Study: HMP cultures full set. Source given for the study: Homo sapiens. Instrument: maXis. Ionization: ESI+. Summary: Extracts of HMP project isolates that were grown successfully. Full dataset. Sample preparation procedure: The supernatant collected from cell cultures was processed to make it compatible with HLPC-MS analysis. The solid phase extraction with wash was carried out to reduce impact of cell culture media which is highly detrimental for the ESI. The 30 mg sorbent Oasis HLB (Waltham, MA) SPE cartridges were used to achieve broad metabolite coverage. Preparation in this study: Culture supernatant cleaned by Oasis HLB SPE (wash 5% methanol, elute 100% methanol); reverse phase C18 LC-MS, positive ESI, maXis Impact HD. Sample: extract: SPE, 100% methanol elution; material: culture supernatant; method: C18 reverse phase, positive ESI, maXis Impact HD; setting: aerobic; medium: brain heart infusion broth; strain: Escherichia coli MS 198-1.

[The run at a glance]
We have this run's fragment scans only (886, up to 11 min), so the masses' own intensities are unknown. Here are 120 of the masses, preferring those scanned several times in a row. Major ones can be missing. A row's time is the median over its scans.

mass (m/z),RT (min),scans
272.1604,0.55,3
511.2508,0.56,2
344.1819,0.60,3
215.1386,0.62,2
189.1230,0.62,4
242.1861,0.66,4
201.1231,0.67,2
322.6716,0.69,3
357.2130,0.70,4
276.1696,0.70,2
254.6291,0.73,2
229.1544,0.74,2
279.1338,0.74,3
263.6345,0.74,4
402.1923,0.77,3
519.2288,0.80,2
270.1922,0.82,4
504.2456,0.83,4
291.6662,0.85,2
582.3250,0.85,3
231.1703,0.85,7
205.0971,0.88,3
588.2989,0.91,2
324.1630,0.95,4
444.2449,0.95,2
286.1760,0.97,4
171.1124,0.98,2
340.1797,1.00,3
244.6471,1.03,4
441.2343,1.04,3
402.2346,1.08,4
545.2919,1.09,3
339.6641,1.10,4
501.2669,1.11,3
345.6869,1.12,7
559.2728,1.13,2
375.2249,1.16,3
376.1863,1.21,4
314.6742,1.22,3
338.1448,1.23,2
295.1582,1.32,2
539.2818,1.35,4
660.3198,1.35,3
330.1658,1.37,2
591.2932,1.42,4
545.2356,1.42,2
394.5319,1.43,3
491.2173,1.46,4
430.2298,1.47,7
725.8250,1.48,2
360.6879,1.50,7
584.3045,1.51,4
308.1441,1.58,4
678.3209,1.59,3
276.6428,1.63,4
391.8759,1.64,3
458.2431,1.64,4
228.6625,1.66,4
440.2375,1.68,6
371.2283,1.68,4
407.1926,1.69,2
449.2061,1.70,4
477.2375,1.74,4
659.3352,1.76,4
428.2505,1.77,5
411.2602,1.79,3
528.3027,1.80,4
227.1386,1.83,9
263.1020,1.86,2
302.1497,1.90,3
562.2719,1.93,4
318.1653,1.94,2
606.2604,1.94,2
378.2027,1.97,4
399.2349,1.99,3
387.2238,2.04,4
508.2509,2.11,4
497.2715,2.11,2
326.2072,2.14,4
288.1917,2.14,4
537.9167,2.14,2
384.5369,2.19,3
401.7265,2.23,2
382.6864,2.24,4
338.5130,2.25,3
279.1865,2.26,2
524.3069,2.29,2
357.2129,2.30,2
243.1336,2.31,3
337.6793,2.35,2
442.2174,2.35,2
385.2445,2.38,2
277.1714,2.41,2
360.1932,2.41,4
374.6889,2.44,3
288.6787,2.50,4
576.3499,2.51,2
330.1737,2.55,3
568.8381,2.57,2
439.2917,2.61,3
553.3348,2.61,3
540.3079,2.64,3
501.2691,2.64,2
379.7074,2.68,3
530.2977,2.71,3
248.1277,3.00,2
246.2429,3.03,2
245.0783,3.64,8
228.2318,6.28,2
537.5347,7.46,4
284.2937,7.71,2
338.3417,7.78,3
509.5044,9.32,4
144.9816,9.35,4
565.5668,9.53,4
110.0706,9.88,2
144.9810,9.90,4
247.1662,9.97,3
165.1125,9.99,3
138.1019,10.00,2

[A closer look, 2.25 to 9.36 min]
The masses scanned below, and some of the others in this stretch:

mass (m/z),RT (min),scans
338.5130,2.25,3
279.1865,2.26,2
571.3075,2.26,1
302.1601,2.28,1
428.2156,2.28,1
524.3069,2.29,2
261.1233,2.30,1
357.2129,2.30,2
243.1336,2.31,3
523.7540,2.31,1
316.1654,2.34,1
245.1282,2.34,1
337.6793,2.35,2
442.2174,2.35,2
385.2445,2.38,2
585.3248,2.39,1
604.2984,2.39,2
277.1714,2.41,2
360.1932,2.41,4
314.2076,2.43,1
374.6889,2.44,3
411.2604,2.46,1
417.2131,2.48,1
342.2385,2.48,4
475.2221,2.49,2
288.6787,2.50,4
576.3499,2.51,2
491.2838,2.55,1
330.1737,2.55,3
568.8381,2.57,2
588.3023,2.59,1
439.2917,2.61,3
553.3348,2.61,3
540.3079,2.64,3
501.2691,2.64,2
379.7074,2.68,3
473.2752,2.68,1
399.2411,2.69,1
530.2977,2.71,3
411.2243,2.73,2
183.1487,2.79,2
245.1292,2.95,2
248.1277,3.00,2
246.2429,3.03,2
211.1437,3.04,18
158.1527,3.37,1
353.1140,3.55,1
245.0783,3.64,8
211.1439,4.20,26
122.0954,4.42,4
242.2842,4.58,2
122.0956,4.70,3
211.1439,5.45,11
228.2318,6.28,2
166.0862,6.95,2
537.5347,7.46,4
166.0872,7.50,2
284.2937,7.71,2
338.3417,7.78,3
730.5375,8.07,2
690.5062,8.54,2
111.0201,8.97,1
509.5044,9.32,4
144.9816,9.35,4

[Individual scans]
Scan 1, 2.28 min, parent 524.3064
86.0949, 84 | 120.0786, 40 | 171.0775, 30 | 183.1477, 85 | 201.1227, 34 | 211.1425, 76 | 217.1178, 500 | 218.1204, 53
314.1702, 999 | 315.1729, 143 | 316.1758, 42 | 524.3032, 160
C25H42N5O7+; most likely C25H41N5O7 as [M+H]+. No structure assigned. Confidence 0.96.
Fragment ions: 183.1477 C10H19N2O+; 211.1425 C11H19N2O2+; 217.1178 C9H17N2O4+; 314.1702 C14H24N3O5+; 524.3032 C25H42N5O7+ (precursor)
Possible structures for C25H41N5O7 [M+H]+ (probability): CCC(C)C(NC(=O)C1CCCN1)C(=O)N1CCCC1C(=O)N1CCCC1C(=O)NC(C(=O)O)C(C)O (in silico) 16%; CC(C)CC(NC(=O)C1CCCN1)C(=O)N1CCCC1C(=O)N1CCCC1C(=O)NC(C(=O)O)C(C)O (in silico) 8%; none of these 76%

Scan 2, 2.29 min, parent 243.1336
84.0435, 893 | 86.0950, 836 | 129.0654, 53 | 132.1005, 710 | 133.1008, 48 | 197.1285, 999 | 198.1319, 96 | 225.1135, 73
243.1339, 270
The ion is C11H19N2O4+. Confidence 1.00. Class: Carboxylic acids and derivatives.
Fragment ions: 84.0435 C4H6NO+; 86.0950 C5H12N+; 129.0654 C5H9N2O2+; 132.1005 C6H14NO2+; 133.1008 C10H13+; 197.1285 C10H17N2O2+ (loss of CH2O2); 243.1339 C11H19N2O4+ (precursor)

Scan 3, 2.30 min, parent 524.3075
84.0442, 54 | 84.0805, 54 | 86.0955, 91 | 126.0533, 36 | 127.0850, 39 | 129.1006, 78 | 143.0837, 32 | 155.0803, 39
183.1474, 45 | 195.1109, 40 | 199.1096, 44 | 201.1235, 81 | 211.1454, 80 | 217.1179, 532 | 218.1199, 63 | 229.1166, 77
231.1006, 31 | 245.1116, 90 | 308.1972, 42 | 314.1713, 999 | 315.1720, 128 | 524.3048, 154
C25H42N5O7+; most likely C25H41N5O7 as [M+H]+. No structure assigned. Confidence 0.94. Class: Polypeptides.
Fragment ions: 84.0442 C4H6NO+; 84.0805 C5H10N+; 86.0955 C5H12N+; 201.1235 C9H17N2O3+; 217.1179 C9H17N2O4+; 229.1166 C10H17N2O4+; 245.1116 C10H17N2O5+; 308.1972 C16H26N3O3+; 314.1713 C14H24N3O5+; 524.3048 C25H42N5O7+ (precursor)
Possible structures for C25H41N5O7 [M+H]+ (probability): CCC(C)C(NC(=O)C1CCCN1)C(=O)N1CCCC1C(=O)N1CCCC1C(=O)NC(C(=O)O)C(C)O (in silico) 16%; CC(C)CC(NC(=O)C1CCCN1)C(=O)N1CCCC1C(=O)N1CCCC1C(=O)NC(C(=O)O)C(C)O (in silico) 8%; none of these 76%

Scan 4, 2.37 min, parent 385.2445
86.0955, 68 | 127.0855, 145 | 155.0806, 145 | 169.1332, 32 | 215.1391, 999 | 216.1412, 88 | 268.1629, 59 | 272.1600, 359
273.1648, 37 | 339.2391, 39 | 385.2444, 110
C18H33N4O5+; most likely C18H32N4O5 as [M+H]+. No structure assigned. Confidence 0.99. Class: Polypeptides.
Fragment ions: 86.0955 C5H12N+; 127.0855 C6H11N2O+; 155.0806 C7H11N2O2+; 215.1391 C10H19N2O3+; 268.1629 C13H22N3O3+; 272.1600 C12H22N3O4+; 385.2444 C18H33N4O5+ (precursor)
Possible structures for C18H32N4O5 [M+H]+ (probability): CCC(C)C(N)C(=O)NCC(=O)N1CCCC1C(=O)NC(C(=O)O)C(C)C (in silico) 11%; CC(C)CC(N)C(=O)NCC(=O)N1CCCC1C(=O)NC(C(=O)O)C(C)C (in silico) 11%; none of these 78%

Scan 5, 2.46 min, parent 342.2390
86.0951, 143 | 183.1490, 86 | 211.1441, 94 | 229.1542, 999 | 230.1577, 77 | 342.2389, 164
diprotin A, CCC(C)C(N)C(=O)N1CCCC1C(=O)NC(C(=O)O)C(C)CC or a close isomer (C17H31N3O4, [M+H]+). Confidence 0.99.
Fragment ions: 86.0951 C5H12N+; 183.1490 C10H19N2O+; 211.1441 C11H19N2O2+; 229.1542 C11H21N2O3+; 342.2389 C17H32N3O4+ (precursor)
Possible structures for C17H31N3O4 [M+H]+ (probability): diprotin A, CCC(C)C(N)C(=O)N1CCCC1C(=O)NC(C(=O)O)C(C)CC 20%; Leu-Pro-Ile, CCC(C)C(NC(=O)C1CCCN1C(=O)C(N)CC(C)C)C(=O)O 7%; Ile-Pro-Leu, CCC(C)C(N)C(=O)N1CCCC1C(=O)NC(CC(C)C)C(=O)O 6%; Leu-Pro-Leu, CC(C)CC(N)C(=O)N1CCCC1C(=O)NC(CC(C)C)C(=O)O 5%; none of these 62%

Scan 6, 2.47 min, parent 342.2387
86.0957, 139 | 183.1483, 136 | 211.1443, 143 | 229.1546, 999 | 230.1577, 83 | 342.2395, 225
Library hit: diprotin A; C17H31N3O4; [M+H]+; CCC(C)C(N)C(=O)N1CCCC1C(=O)NC(C(=O)O)C(C)CC. Isomers are not excluded.
Fragment ions: 86.0957 C5H12N+; 183.1483 C10H19N2O+; 211.1443 C11H19N2O2+; 229.1546 C11H21N2O3+; 342.2395 C17H32N3O4+ (precursor)

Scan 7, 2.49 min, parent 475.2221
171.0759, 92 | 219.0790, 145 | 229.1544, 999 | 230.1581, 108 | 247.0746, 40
The ion is C20H35N4O7S+. Confidence 1.00.
Fragment ions: 171.0759 C7H11N2O3+; 229.1544 C11H21N2O3+

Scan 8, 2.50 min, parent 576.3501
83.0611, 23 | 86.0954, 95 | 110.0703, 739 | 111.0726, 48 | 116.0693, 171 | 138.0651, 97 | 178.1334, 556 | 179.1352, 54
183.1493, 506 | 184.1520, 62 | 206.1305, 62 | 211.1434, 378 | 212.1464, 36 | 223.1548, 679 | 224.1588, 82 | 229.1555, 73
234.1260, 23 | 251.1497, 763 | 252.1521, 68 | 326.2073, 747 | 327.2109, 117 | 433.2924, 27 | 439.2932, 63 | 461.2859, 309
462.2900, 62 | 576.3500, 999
C28H46N7O6+; most likely C28H45N7O6 as [M+H]+. No structure assigned. Confidence 0.99.
Fragment ions: 86.0954 C5H12N+; 110.0703 C5H8N3+; 116.0693 C5H10NO2+; 138.0651 C6H8N3O+; 178.1334 C10H16N3+; 183.1493 C10H19N2O+; 211.1434 C11H19N2O2+; 229.1555 C11H21N2O3+; 576.3500 C28H46N7O6+ (precursor)
Possible structures for C28H45N7O6 [M+H]+ (probability): CC(C)CC(NC(=O)C1CCCN1C(=O)C(CC(C)C)NC(=O)C(N)Cc1cnc[nH]1)C(=O)N1CCCC1C(=O)O 13%; CCC(C)C(NC(=O)C1CCCN1C(=O)C(NC(=O)C(N)Cc1cnc[nH]1)C(C)CC)C(=O)N1CCCC1C(=O)O (in silico) 4%; CCC(C)C(NC(=O)C(N)Cc1cnc[nH]1)C(=O)N1CCCC1C(=O)NC(CC(C)C)C(=O)N1CCCC1C(=O)O (in silico) 3%; none of these 80%

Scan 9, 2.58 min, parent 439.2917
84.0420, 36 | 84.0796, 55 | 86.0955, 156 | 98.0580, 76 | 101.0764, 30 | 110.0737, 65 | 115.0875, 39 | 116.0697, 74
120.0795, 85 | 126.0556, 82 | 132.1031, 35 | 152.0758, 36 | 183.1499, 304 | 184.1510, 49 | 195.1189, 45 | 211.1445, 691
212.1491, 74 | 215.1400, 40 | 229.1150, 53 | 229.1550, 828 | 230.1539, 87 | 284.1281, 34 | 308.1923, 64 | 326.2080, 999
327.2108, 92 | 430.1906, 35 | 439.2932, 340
C22H39N4O5+; most likely C22H38N4O5 as [M+H]+. No structure assigned. Confidence 0.96.
Fragment ions: 84.0796 C5H10N+; 86.0955 C5H12N+; 116.0697 C5H10NO2+; 120.0795 C8H10N+; 126.0556 C6H8NO2+; 183.1499 C10H19N2O+; 211.1445 C11H19N2O2+; 215.1400 C10H19N2O3+; 229.1550 C11H21N2O3+; 230.1539 C15H20NO+; 439.2932 C22H39N4O5+ (precursor)
Possible structures for C22H38N4O5 [M+H]+ (probability): CC(C)CC(N)C(=O)N1CCCC1C(=O)N1CCCC1C(=O)NC(CC(C)C)C(=O)O 9%; CCC(C)C(N)C(=O)N1CCCC1C(=O)N1CCCC1C(=O)NC(CC(C)C)C(=O)O (in silico) 7%; CCC(C)C(NC(=O)C1CCCN1C(=O)C1CCCN1C(=O)C(N)CC(C)C)C(=O)O (in silico) 4%; CCC(C)C(N)C(=O)N1CCCC1C(=O)N1CCCC1C(=O)NC(C(=O)O)C(C)CC (in silico) 4%; none of these 76%

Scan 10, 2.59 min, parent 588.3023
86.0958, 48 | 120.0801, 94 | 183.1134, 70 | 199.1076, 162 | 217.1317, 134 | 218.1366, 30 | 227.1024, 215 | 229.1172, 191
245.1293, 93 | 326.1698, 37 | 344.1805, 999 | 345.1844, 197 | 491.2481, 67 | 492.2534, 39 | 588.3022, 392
C29H42N5O8+; most likely C29H41N5O8 as [M+H]+. No structure assigned. Confidence 0.98.
Fragment ions: 86.0958 C5H12N+; 120.0801 C8H10N+; 183.1134 C9H15N2O2+; 199.1076 C9H15N2O3+; 227.1024 C10H15N2O4+; 229.1172 C10H17N2O4+; 245.1293 C14H17N2O2+; 344.1805 C15H26N3O6+; 491.2481 C24H35N4O7+ (loss of C5H7NO); 588.3022 C29H42N5O8+ (precursor)
Possible structures for C29H41N5O8 [M+H]+ (probability): CC(C)C(NC(=O)C(CCC(=O)O)NC(=O)C1CCCN1C(=O)C(Cc1ccccc1)NC(=O)C1CCCN1)C(=O)O (in silico) 18%; CC(C)C(NC(=O)C(CCC(=O)O)NC(=O)C1CCCN1C(=O)C1CCCN1C(=O)C(N)Cc1ccccc1)C(=O)O (in silico) 3%; none of these 79%

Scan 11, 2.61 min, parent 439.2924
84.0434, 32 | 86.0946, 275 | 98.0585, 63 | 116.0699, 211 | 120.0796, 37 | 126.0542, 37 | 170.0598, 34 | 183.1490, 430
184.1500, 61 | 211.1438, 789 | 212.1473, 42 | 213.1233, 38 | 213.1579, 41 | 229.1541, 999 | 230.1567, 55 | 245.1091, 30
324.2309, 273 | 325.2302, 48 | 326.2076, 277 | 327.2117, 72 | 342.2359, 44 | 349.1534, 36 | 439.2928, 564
C22H39N4O5+; most likely C22H38N4O5 as [M+H]+. No structure assigned. Confidence 0.97.
Fragment ions: 116.0699 C5H10NO2+; 183.1490 C10H19N2O+; 211.1438 C11H19N2O2+; 213.1579 C11H21N2O2+; 229.1541 C11H21N2O3+; 326.2076 C16H28N3O4+; 342.2359 C17H32N3O4+ (loss of C5H7NO); 439.2928 C22H39N4O5+ (precursor)
Possible structures for C22H38N4O5 [M+H]+ (probability): CCC(C)C(N)C(=O)N1CCCC1C(=O)NC(CC(C)C)C(=O)N1CCCC1C(=O)O (in silico) 7%; CC(C)CC(N)C(=O)N1CCCC1C(=O)NC(CC(C)C)C(=O)N1CCCC1C(=O)O (in silico) 6%; CCC(C)C(NC(=O)C1CCCN1C(=O)C(N)CC(C)C)C(=O)N1CCCC1C(=O)O (in silico) 4%; none of these 83%

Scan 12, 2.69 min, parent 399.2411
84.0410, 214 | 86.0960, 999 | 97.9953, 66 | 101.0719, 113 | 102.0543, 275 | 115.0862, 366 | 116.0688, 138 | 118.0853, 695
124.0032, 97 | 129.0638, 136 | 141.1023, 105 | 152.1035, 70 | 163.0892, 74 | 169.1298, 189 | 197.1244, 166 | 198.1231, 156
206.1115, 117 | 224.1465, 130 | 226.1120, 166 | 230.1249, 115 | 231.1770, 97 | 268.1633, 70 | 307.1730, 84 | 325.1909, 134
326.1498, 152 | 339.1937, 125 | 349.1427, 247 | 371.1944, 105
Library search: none. No formula scored well. By mass alone: 118.0853 C5H12NO2+, 115.0862 C5H11N2O+, 102.0543 C4H8NO2+, 86.0960 C5H12N+. Often a marker: 86.0960 (leucine or isoleucine immonium); isomers are possible.

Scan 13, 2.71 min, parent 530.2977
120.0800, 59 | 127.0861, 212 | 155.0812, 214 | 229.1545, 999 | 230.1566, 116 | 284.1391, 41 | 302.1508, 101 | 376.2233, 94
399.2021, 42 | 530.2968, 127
C27H40N5O6+; most likely C27H39N5O6 as [M+H]+. No structure assigned. Confidence 0.98.
Fragment ions: 120.0800 C8H10N+; 127.0861 C6H11N2O+; 155.0812 C7H11N2O2+; 229.1545 C11H21N2O3+; 284.1391 C16H18N3O2+; 399.2021 C21H27N4O4+; 530.2968 C27H40N5O6+ (precursor)
Possible structures for C27H39N5O6 [M+H]+ (probability): CCC(C)C(NC(=O)C1CCCN1C(=O)C(Cc1ccccc1)NC(=O)C1CCCN1C(=O)CN)C(=O)O 49%; CC(C)CC(NC(=O)C1CCCN1C(=O)C(Cc1ccccc1)NC(=O)C1CCCN1C(=O)CN)C(=O)O 21%; none of these 30%

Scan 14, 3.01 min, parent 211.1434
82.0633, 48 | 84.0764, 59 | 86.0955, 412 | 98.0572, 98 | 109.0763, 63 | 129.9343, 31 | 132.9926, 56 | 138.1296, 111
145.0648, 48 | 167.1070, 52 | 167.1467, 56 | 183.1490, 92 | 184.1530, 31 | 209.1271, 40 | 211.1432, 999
The ion is C11H19N2O2+. Confidence 0.97.
Fragment ions: 86.0955 C5H12N+; 109.0763 C6H9N2+; 167.1070 C10H15O2+ (loss of CH4N2); 183.1490 C10H19N2O+ (loss of CO); 211.1432 C11H19N2O2+ (precursor)
Possible structures for C11H18N2O2 [M+H]+ (probability): Cyclo(proline-leucine), CC(C)CC1NC(=O)C2CCCN2C1=O 10%; CCCCC1NC(=O)C2CCCN2C1=O 10%; none of these 80%

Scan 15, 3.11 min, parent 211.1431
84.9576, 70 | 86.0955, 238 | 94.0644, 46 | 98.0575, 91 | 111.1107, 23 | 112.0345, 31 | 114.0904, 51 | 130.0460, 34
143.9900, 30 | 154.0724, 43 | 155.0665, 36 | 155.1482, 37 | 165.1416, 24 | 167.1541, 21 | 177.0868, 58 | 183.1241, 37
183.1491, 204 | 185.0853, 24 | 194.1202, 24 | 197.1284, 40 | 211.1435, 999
The ion is C11H19N2O2+. Confidence 0.97.
Fragment ions: 86.0955 C5H12N+; 94.0644 C6H8N+; 114.0904 C6H12NO+ (loss of C5H7NO); 154.0724 C7H10N2O2+•; 167.1541 C10H19N2+ (loss of CO2); 183.1491 C10H19N2O+ (loss of CO); 197.1284 C10H17N2O2+ (loss of CH2); 211.1435 C11H19N2O2+ (precursor)
Possible structures for C11H18N2O2 [M+H]+ (probability): Cyclo(proline-leucine), CC(C)CC1NC(=O)C2CCCN2C1=O 17%; CCCCC1NC(=O)C2CCCN2C1=O 4%; none of these 79%

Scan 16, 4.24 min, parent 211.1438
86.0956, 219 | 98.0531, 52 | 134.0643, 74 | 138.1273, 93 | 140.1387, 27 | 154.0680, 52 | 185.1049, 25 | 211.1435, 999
C11H19N2O2+; most likely C11H18N2O2 as [M+H]+. No structure assigned. Confidence 0.96.
Fragment ions: 86.0956 C5H12N+; 138.1273 C9H16N+ (loss of C2H3NO2); 211.1435 C11H19N2O2+ (precursor)
Possible structures for C11H18N2O2 [M+H]+ (probability): Cyclo(proline-leucine), CC(C)CC1NC(=O)C2CCCN2C1=O 26%; none of these 74%

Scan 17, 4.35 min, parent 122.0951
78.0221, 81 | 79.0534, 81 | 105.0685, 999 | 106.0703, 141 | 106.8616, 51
The ion is C8H12N+. Confidence 1.00.
Fragment ions: 79.0534 C6H7+ (loss of C2H5N); 105.0685 C8H9+ (loss of NH3)

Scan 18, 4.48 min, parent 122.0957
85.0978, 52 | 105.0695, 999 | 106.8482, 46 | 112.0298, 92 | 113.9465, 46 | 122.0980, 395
The ion is C8H12N+. Confidence 0.99.
Fragment ions: 105.0695 C8H9+ (loss of NH3)

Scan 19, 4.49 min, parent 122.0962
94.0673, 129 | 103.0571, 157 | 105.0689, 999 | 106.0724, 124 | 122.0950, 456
The ion is C8H12N+. Confidence 1.00.
Fragment ions: 105.0689 C8H9+ (loss of NH3); 122.0950 C8H12N+ (precursor)

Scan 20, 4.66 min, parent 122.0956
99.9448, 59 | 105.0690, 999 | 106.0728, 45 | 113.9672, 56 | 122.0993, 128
The ion is C8H12N+. Confidence 0.99.
Fragment ions: 105.0690 C8H9+ (loss of NH3)

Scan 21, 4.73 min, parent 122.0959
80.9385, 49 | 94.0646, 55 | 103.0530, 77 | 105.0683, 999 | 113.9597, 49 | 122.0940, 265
The ion is C8H12N+. Confidence 1.00.
Fragment ions: 94.0646 C6H8N+ (loss of C2H4); 105.0683 C8H9+ (loss of NH3)

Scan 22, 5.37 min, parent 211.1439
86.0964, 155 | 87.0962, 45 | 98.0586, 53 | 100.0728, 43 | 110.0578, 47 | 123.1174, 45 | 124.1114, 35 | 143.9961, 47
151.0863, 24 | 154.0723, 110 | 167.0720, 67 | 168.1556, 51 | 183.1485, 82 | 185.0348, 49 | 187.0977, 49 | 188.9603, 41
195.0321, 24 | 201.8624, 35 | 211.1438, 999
The ion is C11H19N2O2+. Confidence 0.91.
Fragment ions: 86.0964 C5H12N+; 98.0586 C5H8NO+; 123.1174 C9H15+ (loss of C2H4N2O2); 124.1114 C8H14N+ (loss of C3H5NO2); 151.0863 C8H11N2O+ (loss of C3H8O); 154.0723 C7H10N2O2+•; 183.1485 C10H19N2O+ (loss of CO); 211.1438 C11H19N2O2+ (precursor)
Possible structures for C11H18N2O2 [M+H]+ (probability): Cyclo(proline-leucine), CC(C)CC1NC(=O)C2CCCN2C1=O 10%; CCCCC1NC(=O)C2CCCN2C1=O 5%; none of these 85%

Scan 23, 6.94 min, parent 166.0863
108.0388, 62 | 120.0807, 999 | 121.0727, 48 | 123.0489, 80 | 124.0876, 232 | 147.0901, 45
C9H12NO2+; most likely C9H11NO2 as [M+H]+. No structure assigned. Confidence 0.93.
Fragment ions: 120.0807 C8H10N+ (loss of CH2O2)
Possible structures for C9H11NO2 [M+H]+ (probability): Phenylalanine, NC(Cc1ccccc1)C(=O)O 32%; none of these 68%

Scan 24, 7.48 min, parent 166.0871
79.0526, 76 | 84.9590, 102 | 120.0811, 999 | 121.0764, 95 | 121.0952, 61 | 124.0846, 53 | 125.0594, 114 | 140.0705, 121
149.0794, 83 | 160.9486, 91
C9H12NO2+; most likely C9H11NO2 as [M+H]+. No structure assigned. Confidence 0.97.
Fragment ions: 120.0811 C8H10N+ (loss of CH2O2); 125.0594 C7H9O2+ (loss of C2H3N); 140.0705 C7H10NO2+ (loss of C2H2)
Possible structures for C9H11NO2 [M+H]+ (probability): Phenylalanine, NC(Cc1ccccc1)C(=O)O 15%; none of these 85%

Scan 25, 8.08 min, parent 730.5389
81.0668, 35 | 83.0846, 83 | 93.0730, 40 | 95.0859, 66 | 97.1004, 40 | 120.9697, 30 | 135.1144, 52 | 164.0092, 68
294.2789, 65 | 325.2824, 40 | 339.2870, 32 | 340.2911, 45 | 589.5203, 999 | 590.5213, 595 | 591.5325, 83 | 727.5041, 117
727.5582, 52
PE 35:2, C40H76NO8P, [M+H]+; phosphatidylethanolamine by its class-specific fragments.
Fragment ions: 83.0846 C6H11+; 95.0859 C7H11+; 164.0092 C4H7NO4P+; 294.2789 C19H36NO+; 589.5203 C38H69O4+; 590.5213 C34H73NO4P+; 591.5325 C38H71O4+

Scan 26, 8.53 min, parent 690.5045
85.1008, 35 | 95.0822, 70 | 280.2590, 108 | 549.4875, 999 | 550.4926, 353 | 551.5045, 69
phosphatidylethanolamine; PE 32:1; C37H72NO8P; [M+H]+.
Fragment ions: 549.4875 C35H65O4+; 551.5045 C35H67O4+

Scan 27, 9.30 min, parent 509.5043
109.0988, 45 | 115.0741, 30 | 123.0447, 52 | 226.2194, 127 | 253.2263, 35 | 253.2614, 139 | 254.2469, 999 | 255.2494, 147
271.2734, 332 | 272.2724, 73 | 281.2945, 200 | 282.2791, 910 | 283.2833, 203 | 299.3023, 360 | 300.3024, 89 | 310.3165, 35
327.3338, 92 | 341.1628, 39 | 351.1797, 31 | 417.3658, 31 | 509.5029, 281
C32H65N2O2+; most likely C32H64N2O2 as [M+H]+. No structure assigned. Confidence 0.93.
Fragment ions: 123.0447 C7H7O2+; 253.2614 C16H33N2+; 254.2469 C16H32NO+; 271.2734 C16H35N2O+; 281.2945 C18H37N2+; 282.2791 C18H36NO+; 327.3338 C20H43N2O+; 509.5029 C32H65N2O2+ (precursor)
Possible structures for C32H64N2O2 [M+H]+ (probability): N-[2-(tetradecanoylamino)ethyl]hexadecanamide, CCCCCCCCCCCCCCCC(=O)NCCNC(=O)CCCCCCCCCCCCC 50%; none of these 50%

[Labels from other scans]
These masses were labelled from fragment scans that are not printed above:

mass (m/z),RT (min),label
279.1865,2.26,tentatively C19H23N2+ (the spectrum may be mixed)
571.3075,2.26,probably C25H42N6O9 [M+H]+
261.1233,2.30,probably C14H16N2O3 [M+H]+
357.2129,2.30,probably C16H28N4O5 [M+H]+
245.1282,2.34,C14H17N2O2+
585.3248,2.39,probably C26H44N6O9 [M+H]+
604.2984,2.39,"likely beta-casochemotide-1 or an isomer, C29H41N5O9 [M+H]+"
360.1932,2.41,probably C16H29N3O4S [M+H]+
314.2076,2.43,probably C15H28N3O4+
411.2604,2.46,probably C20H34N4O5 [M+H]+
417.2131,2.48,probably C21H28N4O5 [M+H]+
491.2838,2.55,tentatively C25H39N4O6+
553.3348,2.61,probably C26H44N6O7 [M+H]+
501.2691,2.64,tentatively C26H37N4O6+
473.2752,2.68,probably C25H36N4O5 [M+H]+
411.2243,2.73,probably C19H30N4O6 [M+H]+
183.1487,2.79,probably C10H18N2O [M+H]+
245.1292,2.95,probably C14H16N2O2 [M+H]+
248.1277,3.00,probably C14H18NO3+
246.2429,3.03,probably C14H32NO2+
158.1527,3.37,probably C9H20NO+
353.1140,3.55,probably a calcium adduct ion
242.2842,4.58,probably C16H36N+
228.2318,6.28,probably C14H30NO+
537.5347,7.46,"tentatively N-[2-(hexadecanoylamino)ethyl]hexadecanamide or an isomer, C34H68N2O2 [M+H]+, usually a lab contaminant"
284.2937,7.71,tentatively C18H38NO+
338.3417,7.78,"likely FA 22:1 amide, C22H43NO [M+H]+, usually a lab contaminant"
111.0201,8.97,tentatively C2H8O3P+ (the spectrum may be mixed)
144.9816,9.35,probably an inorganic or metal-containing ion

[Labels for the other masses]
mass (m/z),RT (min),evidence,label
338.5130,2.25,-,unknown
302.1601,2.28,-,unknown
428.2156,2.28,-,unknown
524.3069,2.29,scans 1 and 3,probably C25H41N5O7 [M+H]+
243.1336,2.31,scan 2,C11H19N2O4+
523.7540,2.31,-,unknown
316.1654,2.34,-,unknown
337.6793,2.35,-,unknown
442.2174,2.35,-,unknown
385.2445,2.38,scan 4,probably C18H32N4O5 [M+H]+
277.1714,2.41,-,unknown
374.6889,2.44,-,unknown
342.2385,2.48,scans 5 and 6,"diprotin A or an isomer, C17H31N3O4 [M+H]+"
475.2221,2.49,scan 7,C20H35N4O7S+
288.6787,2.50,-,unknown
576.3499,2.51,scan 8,probably C28H45N7O6 [M+H]+
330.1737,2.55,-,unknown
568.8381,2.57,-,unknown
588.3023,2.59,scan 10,probably C29H41N5O8 [M+H]+
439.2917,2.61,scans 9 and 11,probably C22H38N4O5 [M+H]+
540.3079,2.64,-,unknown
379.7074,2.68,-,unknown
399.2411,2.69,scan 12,unknown
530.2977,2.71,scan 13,probably C27H39N5O6 [M+H]+
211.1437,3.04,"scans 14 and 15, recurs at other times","C11H19N2O2+ (perhaps background, or a peak's tail)"
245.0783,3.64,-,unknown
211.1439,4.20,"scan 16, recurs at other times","probably C11H18N2O2 [M+H]+ (perhaps background, or a peak's tail)"
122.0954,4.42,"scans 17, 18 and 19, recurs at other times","C8H12N+ (perhaps background, or a peak's tail)"
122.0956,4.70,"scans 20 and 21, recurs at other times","C8H12N+ (perhaps background, or a peak's tail)"
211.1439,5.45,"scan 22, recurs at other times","C11H19N2O2+ (perhaps background, or a peak's tail)"
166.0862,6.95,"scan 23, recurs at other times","probably C9H11NO2 [M+H]+ (perhaps background, or a peak's tail)"
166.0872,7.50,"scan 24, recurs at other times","probably C9H11NO2 [M+H]+ (perhaps background, or a peak's tail)"
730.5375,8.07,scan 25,"PE 35:2, C40H76NO8P [M+H]+"
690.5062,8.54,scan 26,"PE 32:1, C37H72NO8P [M+H]+"
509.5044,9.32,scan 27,probably C32H64N2O2 [M+H]+